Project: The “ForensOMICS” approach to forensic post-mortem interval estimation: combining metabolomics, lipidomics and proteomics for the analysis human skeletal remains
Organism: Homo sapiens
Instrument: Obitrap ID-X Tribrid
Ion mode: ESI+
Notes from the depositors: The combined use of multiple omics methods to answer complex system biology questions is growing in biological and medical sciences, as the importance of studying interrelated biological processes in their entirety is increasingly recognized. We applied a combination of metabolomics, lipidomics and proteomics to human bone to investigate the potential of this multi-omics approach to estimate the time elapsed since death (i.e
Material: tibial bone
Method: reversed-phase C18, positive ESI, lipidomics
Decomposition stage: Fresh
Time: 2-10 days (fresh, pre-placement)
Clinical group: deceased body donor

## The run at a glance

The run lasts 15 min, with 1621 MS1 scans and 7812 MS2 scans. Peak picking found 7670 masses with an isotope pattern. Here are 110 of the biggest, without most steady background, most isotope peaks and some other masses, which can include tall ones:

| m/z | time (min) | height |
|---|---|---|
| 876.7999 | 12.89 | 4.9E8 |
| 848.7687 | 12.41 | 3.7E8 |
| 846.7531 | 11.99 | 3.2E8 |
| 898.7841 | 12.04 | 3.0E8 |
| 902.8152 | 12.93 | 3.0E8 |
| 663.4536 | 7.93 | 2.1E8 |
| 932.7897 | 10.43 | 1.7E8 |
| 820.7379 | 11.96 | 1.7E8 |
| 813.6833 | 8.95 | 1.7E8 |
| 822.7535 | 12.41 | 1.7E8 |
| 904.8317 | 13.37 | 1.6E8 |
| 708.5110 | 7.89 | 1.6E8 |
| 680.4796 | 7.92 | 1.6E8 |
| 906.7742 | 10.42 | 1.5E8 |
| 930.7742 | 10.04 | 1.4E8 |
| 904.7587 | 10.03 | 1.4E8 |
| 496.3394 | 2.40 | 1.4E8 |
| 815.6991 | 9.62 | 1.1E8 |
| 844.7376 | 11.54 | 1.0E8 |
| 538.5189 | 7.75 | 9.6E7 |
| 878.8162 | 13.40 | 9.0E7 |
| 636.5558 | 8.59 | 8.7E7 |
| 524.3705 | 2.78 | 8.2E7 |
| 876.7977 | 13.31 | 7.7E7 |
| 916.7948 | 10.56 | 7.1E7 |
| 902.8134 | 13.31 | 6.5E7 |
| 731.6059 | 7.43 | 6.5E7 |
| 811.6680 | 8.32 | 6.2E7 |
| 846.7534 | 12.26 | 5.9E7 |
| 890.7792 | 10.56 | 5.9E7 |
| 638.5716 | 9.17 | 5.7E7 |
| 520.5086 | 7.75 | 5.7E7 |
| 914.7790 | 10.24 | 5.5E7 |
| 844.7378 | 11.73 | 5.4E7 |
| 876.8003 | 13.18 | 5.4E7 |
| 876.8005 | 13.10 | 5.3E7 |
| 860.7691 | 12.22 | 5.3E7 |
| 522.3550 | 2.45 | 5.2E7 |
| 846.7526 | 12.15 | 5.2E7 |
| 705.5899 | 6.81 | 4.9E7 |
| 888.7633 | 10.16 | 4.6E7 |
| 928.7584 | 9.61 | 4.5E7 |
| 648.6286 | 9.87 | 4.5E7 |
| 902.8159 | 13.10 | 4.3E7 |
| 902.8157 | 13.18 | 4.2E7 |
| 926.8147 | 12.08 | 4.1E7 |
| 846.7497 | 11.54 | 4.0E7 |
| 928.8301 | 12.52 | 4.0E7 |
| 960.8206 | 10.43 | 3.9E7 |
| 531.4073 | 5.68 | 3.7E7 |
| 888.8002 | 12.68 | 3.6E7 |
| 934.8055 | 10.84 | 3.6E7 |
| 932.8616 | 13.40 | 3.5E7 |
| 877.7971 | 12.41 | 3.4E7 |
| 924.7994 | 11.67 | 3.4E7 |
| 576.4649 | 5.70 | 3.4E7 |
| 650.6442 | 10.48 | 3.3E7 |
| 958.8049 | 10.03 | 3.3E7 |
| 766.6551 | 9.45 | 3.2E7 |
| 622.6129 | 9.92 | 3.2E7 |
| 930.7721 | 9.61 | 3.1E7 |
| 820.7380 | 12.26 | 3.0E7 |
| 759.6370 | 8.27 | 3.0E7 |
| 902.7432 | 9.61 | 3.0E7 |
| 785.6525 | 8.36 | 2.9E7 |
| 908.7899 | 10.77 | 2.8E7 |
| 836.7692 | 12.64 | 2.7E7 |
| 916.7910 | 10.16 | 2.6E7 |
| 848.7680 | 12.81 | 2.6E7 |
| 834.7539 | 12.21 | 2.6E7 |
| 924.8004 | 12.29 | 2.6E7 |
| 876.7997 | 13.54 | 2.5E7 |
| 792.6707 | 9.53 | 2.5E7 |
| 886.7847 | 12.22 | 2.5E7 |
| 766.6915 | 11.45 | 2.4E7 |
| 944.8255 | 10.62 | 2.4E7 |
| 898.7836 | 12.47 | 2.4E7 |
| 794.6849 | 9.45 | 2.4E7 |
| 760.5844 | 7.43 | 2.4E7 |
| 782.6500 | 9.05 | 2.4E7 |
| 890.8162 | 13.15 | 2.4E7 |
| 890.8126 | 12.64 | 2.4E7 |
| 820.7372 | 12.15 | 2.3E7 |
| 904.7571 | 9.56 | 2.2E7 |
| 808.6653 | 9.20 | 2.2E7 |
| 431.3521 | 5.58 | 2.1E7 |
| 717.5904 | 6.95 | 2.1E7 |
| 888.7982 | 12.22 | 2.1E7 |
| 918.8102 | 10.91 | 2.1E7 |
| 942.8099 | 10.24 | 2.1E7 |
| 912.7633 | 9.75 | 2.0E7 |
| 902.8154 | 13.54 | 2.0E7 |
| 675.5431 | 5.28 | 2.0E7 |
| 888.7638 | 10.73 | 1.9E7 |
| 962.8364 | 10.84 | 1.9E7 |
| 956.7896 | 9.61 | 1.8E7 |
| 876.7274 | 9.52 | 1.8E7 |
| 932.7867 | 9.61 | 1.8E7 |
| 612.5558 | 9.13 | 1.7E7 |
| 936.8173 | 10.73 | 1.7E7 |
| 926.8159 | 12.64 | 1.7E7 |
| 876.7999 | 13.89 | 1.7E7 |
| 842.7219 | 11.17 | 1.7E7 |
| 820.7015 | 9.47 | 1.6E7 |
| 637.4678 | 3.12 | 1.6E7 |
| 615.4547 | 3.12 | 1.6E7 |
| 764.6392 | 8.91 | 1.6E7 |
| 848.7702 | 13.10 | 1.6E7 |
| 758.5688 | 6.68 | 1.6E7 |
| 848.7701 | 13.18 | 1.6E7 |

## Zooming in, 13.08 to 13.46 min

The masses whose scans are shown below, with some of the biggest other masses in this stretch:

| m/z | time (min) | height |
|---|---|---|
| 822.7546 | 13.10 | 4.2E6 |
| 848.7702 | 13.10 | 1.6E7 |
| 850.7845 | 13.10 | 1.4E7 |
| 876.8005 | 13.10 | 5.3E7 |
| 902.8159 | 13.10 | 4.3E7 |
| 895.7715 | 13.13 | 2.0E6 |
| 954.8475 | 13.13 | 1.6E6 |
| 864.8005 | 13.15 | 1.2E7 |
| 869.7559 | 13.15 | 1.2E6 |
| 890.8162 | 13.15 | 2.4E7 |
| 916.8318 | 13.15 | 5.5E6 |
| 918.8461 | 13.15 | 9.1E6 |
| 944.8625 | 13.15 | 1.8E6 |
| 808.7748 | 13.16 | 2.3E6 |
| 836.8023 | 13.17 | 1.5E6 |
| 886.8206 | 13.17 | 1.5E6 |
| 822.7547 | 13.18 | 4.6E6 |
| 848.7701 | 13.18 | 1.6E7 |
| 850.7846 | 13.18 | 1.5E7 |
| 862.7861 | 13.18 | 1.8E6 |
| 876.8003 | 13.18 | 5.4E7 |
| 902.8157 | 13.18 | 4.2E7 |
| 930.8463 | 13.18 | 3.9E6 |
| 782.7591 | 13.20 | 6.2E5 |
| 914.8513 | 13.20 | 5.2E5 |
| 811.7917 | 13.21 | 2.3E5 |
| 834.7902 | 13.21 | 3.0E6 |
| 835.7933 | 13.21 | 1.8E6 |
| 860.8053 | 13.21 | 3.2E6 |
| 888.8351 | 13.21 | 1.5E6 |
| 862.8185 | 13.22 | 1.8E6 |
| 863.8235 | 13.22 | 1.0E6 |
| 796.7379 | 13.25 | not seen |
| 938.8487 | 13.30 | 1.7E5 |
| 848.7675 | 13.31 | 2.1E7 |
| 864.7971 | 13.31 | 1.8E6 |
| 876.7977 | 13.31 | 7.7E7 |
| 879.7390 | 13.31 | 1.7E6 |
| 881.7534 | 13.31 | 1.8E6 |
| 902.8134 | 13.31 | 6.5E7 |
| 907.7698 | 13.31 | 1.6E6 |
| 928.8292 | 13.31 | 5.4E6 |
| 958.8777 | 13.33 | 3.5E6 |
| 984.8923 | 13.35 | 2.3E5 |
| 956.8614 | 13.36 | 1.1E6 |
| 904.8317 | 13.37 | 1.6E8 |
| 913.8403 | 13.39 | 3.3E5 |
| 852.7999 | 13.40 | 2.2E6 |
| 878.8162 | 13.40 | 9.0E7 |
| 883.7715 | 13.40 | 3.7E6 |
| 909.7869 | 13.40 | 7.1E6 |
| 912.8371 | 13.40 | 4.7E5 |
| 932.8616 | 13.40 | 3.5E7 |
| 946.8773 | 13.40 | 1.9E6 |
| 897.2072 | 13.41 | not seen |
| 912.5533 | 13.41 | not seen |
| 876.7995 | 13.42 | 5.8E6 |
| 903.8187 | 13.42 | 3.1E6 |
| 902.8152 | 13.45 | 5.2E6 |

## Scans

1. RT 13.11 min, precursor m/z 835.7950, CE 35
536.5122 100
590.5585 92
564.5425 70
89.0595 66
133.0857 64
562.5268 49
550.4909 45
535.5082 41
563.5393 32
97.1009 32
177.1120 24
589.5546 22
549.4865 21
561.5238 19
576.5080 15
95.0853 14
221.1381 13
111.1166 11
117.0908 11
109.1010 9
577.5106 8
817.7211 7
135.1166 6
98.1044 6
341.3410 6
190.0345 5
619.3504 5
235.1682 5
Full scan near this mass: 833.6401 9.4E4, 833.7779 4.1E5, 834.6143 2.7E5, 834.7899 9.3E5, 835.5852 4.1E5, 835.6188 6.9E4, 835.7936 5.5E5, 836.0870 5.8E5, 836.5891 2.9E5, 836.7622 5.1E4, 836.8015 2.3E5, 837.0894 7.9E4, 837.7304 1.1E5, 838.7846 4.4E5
Best ion formula, uncertain: C53H104NO5+. What was isolated is the M+1 isotope of that ion. The spectrum may be mixed.

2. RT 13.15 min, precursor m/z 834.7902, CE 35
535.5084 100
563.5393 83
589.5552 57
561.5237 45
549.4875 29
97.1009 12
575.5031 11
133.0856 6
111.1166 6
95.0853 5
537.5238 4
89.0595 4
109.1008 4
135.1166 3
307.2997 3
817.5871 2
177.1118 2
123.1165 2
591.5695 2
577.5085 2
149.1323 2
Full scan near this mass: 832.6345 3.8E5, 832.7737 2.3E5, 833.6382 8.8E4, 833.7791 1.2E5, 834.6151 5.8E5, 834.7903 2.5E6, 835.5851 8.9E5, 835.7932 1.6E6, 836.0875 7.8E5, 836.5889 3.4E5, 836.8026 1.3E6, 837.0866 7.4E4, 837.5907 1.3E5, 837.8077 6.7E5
Ion C53H104NO5+, likely [M+NH4]+ of C53H100O5; structure open. Class: Glycerolipids.
Peak formulas, by exact mass:
- m/z 589.5552 C39H73O3+
- m/z 563.5393 C37H71O3+
- m/z 561.5237 C37H69O3+
- m/z 549.4875 C35H65O4+
- m/z 537.5238 C35H69O3+
- m/z 535.5084 C35H67O3+
- m/z 111.1166 C8H15+
- m/z 97.1009 C7H13+
- m/z 95.0853 C7H11+

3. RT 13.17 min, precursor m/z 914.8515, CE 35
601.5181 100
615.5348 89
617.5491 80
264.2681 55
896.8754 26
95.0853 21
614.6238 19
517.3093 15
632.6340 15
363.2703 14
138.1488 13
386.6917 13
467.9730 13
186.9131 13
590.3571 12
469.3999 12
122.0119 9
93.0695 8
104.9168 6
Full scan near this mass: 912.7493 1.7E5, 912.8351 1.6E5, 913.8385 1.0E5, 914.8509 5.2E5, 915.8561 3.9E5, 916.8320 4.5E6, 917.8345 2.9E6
Best ion formula, uncertain: C59H112NO5+. Another ion of the same compound would help confirm this.
Peak formulas, by exact mass:
- m/z 632.6340 C42H82NO2+
- m/z 617.5491 C40H73O4+
- m/z 615.5348 C40H71O4+
- m/z 614.6238 C42H80NO+
- m/z 601.5181 C39H69O4+
- m/z 264.2681 C18H34N+
- m/z 95.0853 C7H11+
- m/z 93.0695 C7H9+

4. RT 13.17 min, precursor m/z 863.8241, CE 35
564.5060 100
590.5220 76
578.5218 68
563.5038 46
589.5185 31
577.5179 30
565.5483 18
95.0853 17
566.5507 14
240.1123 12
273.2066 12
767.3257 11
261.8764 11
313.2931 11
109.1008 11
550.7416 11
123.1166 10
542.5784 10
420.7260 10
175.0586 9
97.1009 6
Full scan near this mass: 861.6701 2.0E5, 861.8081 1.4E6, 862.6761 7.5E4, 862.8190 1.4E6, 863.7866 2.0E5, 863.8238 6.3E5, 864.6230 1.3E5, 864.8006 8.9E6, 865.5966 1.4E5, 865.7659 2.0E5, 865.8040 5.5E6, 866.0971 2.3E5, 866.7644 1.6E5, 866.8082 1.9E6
Best ion formula, uncertain: C55H108NO5+. What was isolated is the M+1 isotope of that ion.

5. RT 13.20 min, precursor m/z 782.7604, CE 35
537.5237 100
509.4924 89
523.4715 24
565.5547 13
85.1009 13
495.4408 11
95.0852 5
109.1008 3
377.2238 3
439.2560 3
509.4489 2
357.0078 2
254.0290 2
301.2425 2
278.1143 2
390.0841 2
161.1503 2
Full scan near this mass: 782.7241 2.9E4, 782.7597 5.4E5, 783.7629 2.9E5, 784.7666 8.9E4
Ion C49H100NO5+, likely [M+NH4]+ of C49H96O5; structure open. Class: Glycerolipids.
Peak formulas, by exact mass:
- m/z 565.5547 C37H73O3+
- m/z 537.5237 C35H69O3+
- m/z 509.4924 C33H65O3+
- m/z 95.0852 C7H11+
- m/z 85.1009 C6H13+

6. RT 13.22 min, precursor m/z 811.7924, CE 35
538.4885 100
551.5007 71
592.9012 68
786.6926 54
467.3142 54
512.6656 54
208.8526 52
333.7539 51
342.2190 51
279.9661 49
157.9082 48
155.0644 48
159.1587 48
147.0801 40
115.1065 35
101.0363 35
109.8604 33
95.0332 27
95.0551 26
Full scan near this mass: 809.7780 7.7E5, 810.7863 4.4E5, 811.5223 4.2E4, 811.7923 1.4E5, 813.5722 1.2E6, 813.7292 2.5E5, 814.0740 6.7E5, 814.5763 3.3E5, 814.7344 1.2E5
Best ion formula, uncertain: C51H104NO5+. What was isolated is the M+1 isotope of that ion.

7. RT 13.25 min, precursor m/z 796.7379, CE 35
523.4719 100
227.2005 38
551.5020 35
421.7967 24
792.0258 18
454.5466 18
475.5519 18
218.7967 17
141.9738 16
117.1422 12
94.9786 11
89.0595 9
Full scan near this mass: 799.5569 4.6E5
[M+NH4]+ of TG 46:0, C49H94O6 (rule-based lipid annotation).
Peak formulas, by exact mass:
- m/z 551.5020 C35H67O4+
- m/z 523.4719 C33H63O4+
- m/z 227.2005 C14H27O2+

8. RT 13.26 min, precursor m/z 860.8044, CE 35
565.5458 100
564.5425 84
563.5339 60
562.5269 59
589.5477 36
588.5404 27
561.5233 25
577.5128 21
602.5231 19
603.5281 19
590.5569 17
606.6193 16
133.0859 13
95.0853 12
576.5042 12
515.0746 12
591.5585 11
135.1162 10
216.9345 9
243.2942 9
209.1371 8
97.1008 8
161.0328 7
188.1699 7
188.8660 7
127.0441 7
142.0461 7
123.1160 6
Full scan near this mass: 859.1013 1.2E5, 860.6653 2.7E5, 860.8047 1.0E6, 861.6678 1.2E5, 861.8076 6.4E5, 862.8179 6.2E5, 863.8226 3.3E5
The ion is C55H106NO5+.

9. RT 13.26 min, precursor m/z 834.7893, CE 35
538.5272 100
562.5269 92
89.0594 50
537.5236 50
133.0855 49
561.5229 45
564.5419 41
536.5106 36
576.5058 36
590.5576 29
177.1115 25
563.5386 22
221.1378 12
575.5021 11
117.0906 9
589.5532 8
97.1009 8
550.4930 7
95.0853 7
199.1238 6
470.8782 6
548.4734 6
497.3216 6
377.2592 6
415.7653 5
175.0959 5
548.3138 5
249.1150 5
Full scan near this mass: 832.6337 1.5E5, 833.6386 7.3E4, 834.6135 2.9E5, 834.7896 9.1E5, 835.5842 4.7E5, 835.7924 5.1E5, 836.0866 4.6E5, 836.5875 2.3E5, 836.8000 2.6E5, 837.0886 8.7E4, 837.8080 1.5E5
The ion is C53H104NO5+.

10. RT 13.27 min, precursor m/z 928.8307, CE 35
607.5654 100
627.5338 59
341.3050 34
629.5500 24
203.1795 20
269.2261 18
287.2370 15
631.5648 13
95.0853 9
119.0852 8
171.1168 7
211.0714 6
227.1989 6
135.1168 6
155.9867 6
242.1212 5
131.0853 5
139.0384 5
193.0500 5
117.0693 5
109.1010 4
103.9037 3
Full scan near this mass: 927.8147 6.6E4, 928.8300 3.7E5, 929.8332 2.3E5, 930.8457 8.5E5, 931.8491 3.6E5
Ion C59H110NO6+, likely [M+NH4]+ of C59H106O6; structure open. Class: Glycerolipids.
Peak formulas, by exact mass:
- m/z 631.5648 C41H75O4+
- m/z 629.5500 C41H73O4+
- m/z 627.5338 C41H71O4+
- m/z 607.5654 C39H75O4+
- m/z 341.3050 C21H41O3+
- m/z 287.2370 C20H31O+
- m/z 269.2261 C20H29+
- m/z 203.1795 C15H23+
- m/z 193.0500 C10H9O4+
- m/z 171.1168 C13H15+
- m/z 139.0384 C7H7O3+
- m/z 135.1168 C10H15+
- m/z 131.0853 C10H11+
- m/z 119.0852 C9H11+
- m/z 117.0693 C9H9+
- m/z 95.0853 C7H11+

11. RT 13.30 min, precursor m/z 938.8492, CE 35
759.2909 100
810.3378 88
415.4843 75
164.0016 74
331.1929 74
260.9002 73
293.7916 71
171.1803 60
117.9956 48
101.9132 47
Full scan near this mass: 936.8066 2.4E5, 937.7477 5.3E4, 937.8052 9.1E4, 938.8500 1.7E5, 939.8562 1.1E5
The ion is C61H112NO5+. This scan alone may not settle the call. Much of the strong signal is not assigned to this ion.

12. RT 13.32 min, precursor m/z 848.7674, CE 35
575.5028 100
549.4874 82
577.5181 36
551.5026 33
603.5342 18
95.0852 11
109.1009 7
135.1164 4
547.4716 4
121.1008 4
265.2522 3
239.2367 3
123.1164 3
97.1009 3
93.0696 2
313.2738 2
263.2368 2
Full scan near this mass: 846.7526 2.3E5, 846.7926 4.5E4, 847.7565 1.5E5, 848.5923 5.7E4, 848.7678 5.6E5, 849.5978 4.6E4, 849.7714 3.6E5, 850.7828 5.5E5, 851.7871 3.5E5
[M+NH4]+ of TG 50:2, C53H98O6 (rule-based lipid annotation).
Peak formulas, by exact mass:
- m/z 603.5342 C39H71O4+
- m/z 577.5181 C37H69O4+
- m/z 575.5028 C37H67O4+
- m/z 551.5026 C35H67O4+
- m/z 549.4874 C35H65O4+
- m/z 109.1009 C8H13+
- m/z 95.0852 C7H11+

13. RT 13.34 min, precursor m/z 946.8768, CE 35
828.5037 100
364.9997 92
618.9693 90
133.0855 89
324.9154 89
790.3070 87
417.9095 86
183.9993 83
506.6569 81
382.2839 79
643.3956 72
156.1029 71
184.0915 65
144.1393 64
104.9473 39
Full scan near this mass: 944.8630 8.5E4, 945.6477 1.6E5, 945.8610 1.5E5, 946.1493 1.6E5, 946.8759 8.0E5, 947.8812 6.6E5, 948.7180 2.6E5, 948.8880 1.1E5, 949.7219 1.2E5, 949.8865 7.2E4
Best ion formula, uncertain: C60H116NO6+. This scan alone may not settle the call. Much of the strong signal is not assigned to this ion.

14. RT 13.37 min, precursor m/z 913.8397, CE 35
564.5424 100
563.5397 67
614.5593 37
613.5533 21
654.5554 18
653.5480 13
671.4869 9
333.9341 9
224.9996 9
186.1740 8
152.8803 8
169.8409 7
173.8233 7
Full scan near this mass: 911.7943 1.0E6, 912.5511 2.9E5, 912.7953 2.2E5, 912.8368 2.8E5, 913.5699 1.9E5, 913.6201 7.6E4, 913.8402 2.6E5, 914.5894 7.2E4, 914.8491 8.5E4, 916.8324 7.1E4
The ion is C59H110NO5+. Class: Glycerolipids. What was isolated is the M+1 isotope of that ion. The spectrum may be mixed.

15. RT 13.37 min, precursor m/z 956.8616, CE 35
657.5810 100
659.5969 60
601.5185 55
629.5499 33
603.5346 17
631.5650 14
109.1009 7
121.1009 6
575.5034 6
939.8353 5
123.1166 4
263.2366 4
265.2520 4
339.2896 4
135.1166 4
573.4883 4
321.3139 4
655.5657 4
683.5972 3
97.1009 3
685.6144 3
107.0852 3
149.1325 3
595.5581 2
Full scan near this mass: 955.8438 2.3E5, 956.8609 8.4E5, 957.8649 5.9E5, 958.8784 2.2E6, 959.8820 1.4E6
Lipid: TG 58:4 (C61H110O6, [M+NH4]+).
Peak formulas, by exact mass:
- m/z 939.8353 C61H111O6+
- m/z 659.5969 C43H79O4+
- m/z 657.5810 C43H77O4+
- m/z 631.5650 C41H75O4+
- m/z 629.5499 C41H73O4+
- m/z 603.5346 C39H71O4+
- m/z 601.5185 C39H69O4+
- m/z 575.5034 C37H67O4+
- m/z 339.2896 C21H39O3+
- m/z 265.2520 C18H33O+
- m/z 263.2366 C18H31O+
- m/z 123.1166 C9H15+
- m/z 121.1009 C9H13+
- m/z 109.1009 C8H13+

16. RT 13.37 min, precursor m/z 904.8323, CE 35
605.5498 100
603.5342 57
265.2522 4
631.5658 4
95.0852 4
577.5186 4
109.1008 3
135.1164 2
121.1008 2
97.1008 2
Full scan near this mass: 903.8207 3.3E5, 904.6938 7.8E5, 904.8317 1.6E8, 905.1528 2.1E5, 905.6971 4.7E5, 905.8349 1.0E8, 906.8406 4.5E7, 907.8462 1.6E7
triacylglycerol; TG 54:2; C57H106O6; [M+NH4]+.
Peak formulas, by exact mass:
- m/z 605.5498 C39H73O4+
- m/z 603.5342 C39H71O4+
- m/z 265.2522 C18H33O+

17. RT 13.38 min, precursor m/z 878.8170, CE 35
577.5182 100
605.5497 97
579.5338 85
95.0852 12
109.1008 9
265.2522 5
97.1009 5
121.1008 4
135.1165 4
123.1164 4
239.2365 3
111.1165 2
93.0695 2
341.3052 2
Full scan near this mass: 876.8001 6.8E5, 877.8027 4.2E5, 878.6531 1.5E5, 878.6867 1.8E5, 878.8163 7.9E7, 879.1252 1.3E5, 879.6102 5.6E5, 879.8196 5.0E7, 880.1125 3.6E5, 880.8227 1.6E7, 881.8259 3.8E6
Level 3: TG 52:1 | C55H104O6 | [M+NH4]+. Only the total of carbons and double bonds is known.
Peak formulas, by exact mass:
- m/z 605.5497 C39H73O4+
- m/z 579.5338 C37H71O4+
- m/z 577.5182 C37H69O4+
- m/z 265.2522 C18H33O+
- m/z 109.1008 C8H13+
- m/z 97.1009 C7H13+
- m/z 95.0852 C7H11+

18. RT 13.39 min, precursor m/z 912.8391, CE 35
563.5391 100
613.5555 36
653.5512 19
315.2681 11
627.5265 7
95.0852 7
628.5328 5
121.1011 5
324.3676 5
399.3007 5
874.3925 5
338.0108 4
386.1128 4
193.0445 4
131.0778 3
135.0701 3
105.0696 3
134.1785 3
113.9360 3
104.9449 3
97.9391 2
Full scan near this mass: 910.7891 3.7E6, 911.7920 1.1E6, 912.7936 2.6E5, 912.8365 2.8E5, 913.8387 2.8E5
Best ion formula, uncertain: C59H110NO5+.
Peak formulas, by exact mass:
- m/z 613.5555 C41H73O3+
- m/z 563.5391 C37H71O3+
- m/z 315.2681 C22H35O+
- m/z 121.1011 C9H13+
- m/z 95.0852 C7H11+

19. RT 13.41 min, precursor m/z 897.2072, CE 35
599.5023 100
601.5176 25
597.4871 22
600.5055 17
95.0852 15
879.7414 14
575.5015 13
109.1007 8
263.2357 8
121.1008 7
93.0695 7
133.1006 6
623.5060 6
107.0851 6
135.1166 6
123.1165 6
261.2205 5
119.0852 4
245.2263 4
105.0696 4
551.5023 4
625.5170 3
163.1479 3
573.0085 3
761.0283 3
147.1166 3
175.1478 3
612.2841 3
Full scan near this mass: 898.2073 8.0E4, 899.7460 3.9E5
Best ion formula, uncertain: C42H41O22+. Much of the strong signal is not assigned to this ion.

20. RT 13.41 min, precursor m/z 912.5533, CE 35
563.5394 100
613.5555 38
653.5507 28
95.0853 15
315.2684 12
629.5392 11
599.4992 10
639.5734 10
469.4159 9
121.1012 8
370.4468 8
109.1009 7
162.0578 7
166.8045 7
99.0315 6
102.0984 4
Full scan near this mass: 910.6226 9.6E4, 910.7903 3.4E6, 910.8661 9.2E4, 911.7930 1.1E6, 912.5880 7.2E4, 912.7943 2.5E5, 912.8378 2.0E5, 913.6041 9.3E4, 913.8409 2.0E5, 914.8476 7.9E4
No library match. No confident formula. Low-mass fragments fit 121.1012 C9H13+, 109.1009 C8H13+, 95.0853 C7H11+.

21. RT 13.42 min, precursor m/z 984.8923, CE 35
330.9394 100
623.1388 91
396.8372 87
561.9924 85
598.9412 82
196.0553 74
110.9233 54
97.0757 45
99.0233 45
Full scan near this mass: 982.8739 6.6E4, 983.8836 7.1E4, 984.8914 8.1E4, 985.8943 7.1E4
Best ion formula, uncertain: C63H118NO6+. This scan alone may not settle the call. Much of the strong signal is not assigned to this ion.

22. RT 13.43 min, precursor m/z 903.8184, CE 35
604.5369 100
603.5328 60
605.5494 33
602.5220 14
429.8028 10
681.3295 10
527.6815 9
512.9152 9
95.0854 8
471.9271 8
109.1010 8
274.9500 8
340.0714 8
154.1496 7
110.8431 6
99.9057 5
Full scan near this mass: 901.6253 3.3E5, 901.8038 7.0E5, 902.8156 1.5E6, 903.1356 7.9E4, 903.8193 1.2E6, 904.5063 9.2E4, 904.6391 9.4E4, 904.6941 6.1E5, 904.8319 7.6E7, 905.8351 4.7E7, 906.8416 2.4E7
The ion is C57H108NO6+. What was isolated is the M+1 isotope of that ion.

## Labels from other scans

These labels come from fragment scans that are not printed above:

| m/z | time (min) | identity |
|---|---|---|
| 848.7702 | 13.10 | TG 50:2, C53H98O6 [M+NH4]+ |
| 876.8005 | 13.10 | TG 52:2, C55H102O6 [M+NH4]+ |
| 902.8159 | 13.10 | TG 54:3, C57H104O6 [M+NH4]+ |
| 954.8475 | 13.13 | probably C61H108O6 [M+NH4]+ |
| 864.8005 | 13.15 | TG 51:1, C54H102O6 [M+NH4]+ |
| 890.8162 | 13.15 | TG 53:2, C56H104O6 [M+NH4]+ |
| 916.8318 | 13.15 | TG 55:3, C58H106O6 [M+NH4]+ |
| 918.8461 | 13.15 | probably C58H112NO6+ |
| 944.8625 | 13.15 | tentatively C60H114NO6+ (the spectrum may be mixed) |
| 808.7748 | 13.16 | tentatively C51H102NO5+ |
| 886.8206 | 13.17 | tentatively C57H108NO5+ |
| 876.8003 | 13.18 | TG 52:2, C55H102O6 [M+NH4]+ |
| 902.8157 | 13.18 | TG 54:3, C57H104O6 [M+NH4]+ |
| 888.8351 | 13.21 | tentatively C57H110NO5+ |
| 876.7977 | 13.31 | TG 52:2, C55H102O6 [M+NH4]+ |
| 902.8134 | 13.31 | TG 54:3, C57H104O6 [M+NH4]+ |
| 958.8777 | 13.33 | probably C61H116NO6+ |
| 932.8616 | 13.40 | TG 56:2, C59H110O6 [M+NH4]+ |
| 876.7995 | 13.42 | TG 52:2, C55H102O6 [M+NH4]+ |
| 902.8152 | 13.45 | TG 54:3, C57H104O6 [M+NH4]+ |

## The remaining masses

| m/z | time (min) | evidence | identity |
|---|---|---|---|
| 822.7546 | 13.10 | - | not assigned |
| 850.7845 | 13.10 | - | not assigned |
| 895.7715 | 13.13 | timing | probably [M+Na]+ of the molecule that gives 890.8162 (TG 53:2) |
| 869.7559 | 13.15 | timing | probably [M+Na]+ of the molecule that gives 864.8005 (TG 51:1) |
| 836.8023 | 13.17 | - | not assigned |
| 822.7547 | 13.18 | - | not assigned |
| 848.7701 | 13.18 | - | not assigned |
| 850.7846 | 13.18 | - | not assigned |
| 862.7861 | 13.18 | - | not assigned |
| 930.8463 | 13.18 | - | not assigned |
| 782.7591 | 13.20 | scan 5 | probably C49H96O5 [M+NH4]+ |
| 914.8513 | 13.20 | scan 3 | tentatively C59H112NO5+ |
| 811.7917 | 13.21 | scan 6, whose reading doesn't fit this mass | not assigned |
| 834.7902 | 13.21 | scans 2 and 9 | probably C53H100O5 [M+NH4]+ |
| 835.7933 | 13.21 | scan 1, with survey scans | probably an isotope peak of 834.7902 |
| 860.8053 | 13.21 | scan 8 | probably C55H106NO5+ |
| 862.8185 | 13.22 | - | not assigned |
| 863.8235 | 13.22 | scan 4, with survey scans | probably an isotope peak of 862.8185 |
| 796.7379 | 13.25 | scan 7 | TG 46:0, C49H94O6 [M+NH4]+ (not in the survey scan, so doubtful) |
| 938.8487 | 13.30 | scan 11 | probably C61H112NO5+ (the spectrum may be mixed) |
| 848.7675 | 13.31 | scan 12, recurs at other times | TG 50:2, C53H98O6 [M+NH4]+ (perhaps background, or a peak's tail) |
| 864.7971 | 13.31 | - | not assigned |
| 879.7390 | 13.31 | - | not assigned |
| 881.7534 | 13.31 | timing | probably [M+Na]+ of the molecule that gives 876.7977 (TG 52:2) |
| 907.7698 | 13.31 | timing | probably [M+Na]+ of the molecule that gives 902.8134 (TG 54:3) |
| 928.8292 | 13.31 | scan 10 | probably C59H106O6 [M+NH4]+ |
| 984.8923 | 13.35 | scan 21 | tentatively C63H118NO6+ (the spectrum may be mixed) |
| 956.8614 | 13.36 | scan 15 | TG 58:4, C61H110O6 [M+NH4]+ |
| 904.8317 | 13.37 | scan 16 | TG 54:2, C57H106O6 [M+NH4]+ |
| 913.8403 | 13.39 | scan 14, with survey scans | probably an isotope peak of 912.8371 |
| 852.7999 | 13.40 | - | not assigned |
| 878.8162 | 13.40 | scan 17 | TG 52:1, C55H104O6 [M+NH4]+ |
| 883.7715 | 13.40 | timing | probably [M+Na]+ of the molecule that gives 878.8162 (TG 52:1) |
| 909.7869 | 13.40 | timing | probably [M+Na]+ of the molecule that gives 904.8317 (TG 54:2) |
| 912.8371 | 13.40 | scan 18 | tentatively C59H110NO5+ |
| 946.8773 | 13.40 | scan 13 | tentatively C60H116NO6+ (the spectrum may be mixed) |
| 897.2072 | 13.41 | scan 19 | tentatively C42H41O22+ (the spectrum may be mixed) (not in the survey scan, so doubtful) |
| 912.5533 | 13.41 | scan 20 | not assigned |
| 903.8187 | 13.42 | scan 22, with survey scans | probably an isotope peak of 902.8152 |

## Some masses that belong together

- At 13.15 min, 2 masses probably come from one molecule, TG 53:2 (C56H104O6): 890.8162 [M+NH4]+ and 895.7715 [M+Na]+.
- At 13.15 min, 2 masses probably come from one molecule, TG 51:1 (C54H102O6): 864.8005 [M+NH4]+ and 869.7559 [M+Na]+.
- At 13.31 min, 2 masses probably come from one molecule, TG 52:2 (C55H102O6): 876.7977 [M+NH4]+ and 881.7534 [M+Na]+.
- At 13.31 min, 2 masses probably come from one molecule, TG 54:3 (C57H104O6): 902.8134 [M+NH4]+ and 907.7698 [M+Na]+.
- At 13.37 min, 2 masses probably come from one molecule, TG 54:2 (C57H106O6): 904.8317 [M+NH4]+ and 909.7869 [M+Na]+.
- At 13.40 min, 2 masses probably come from one molecule, TG 52:1 (C55H104O6): 878.8162 [M+NH4]+ and 883.7715 [M+Na]+.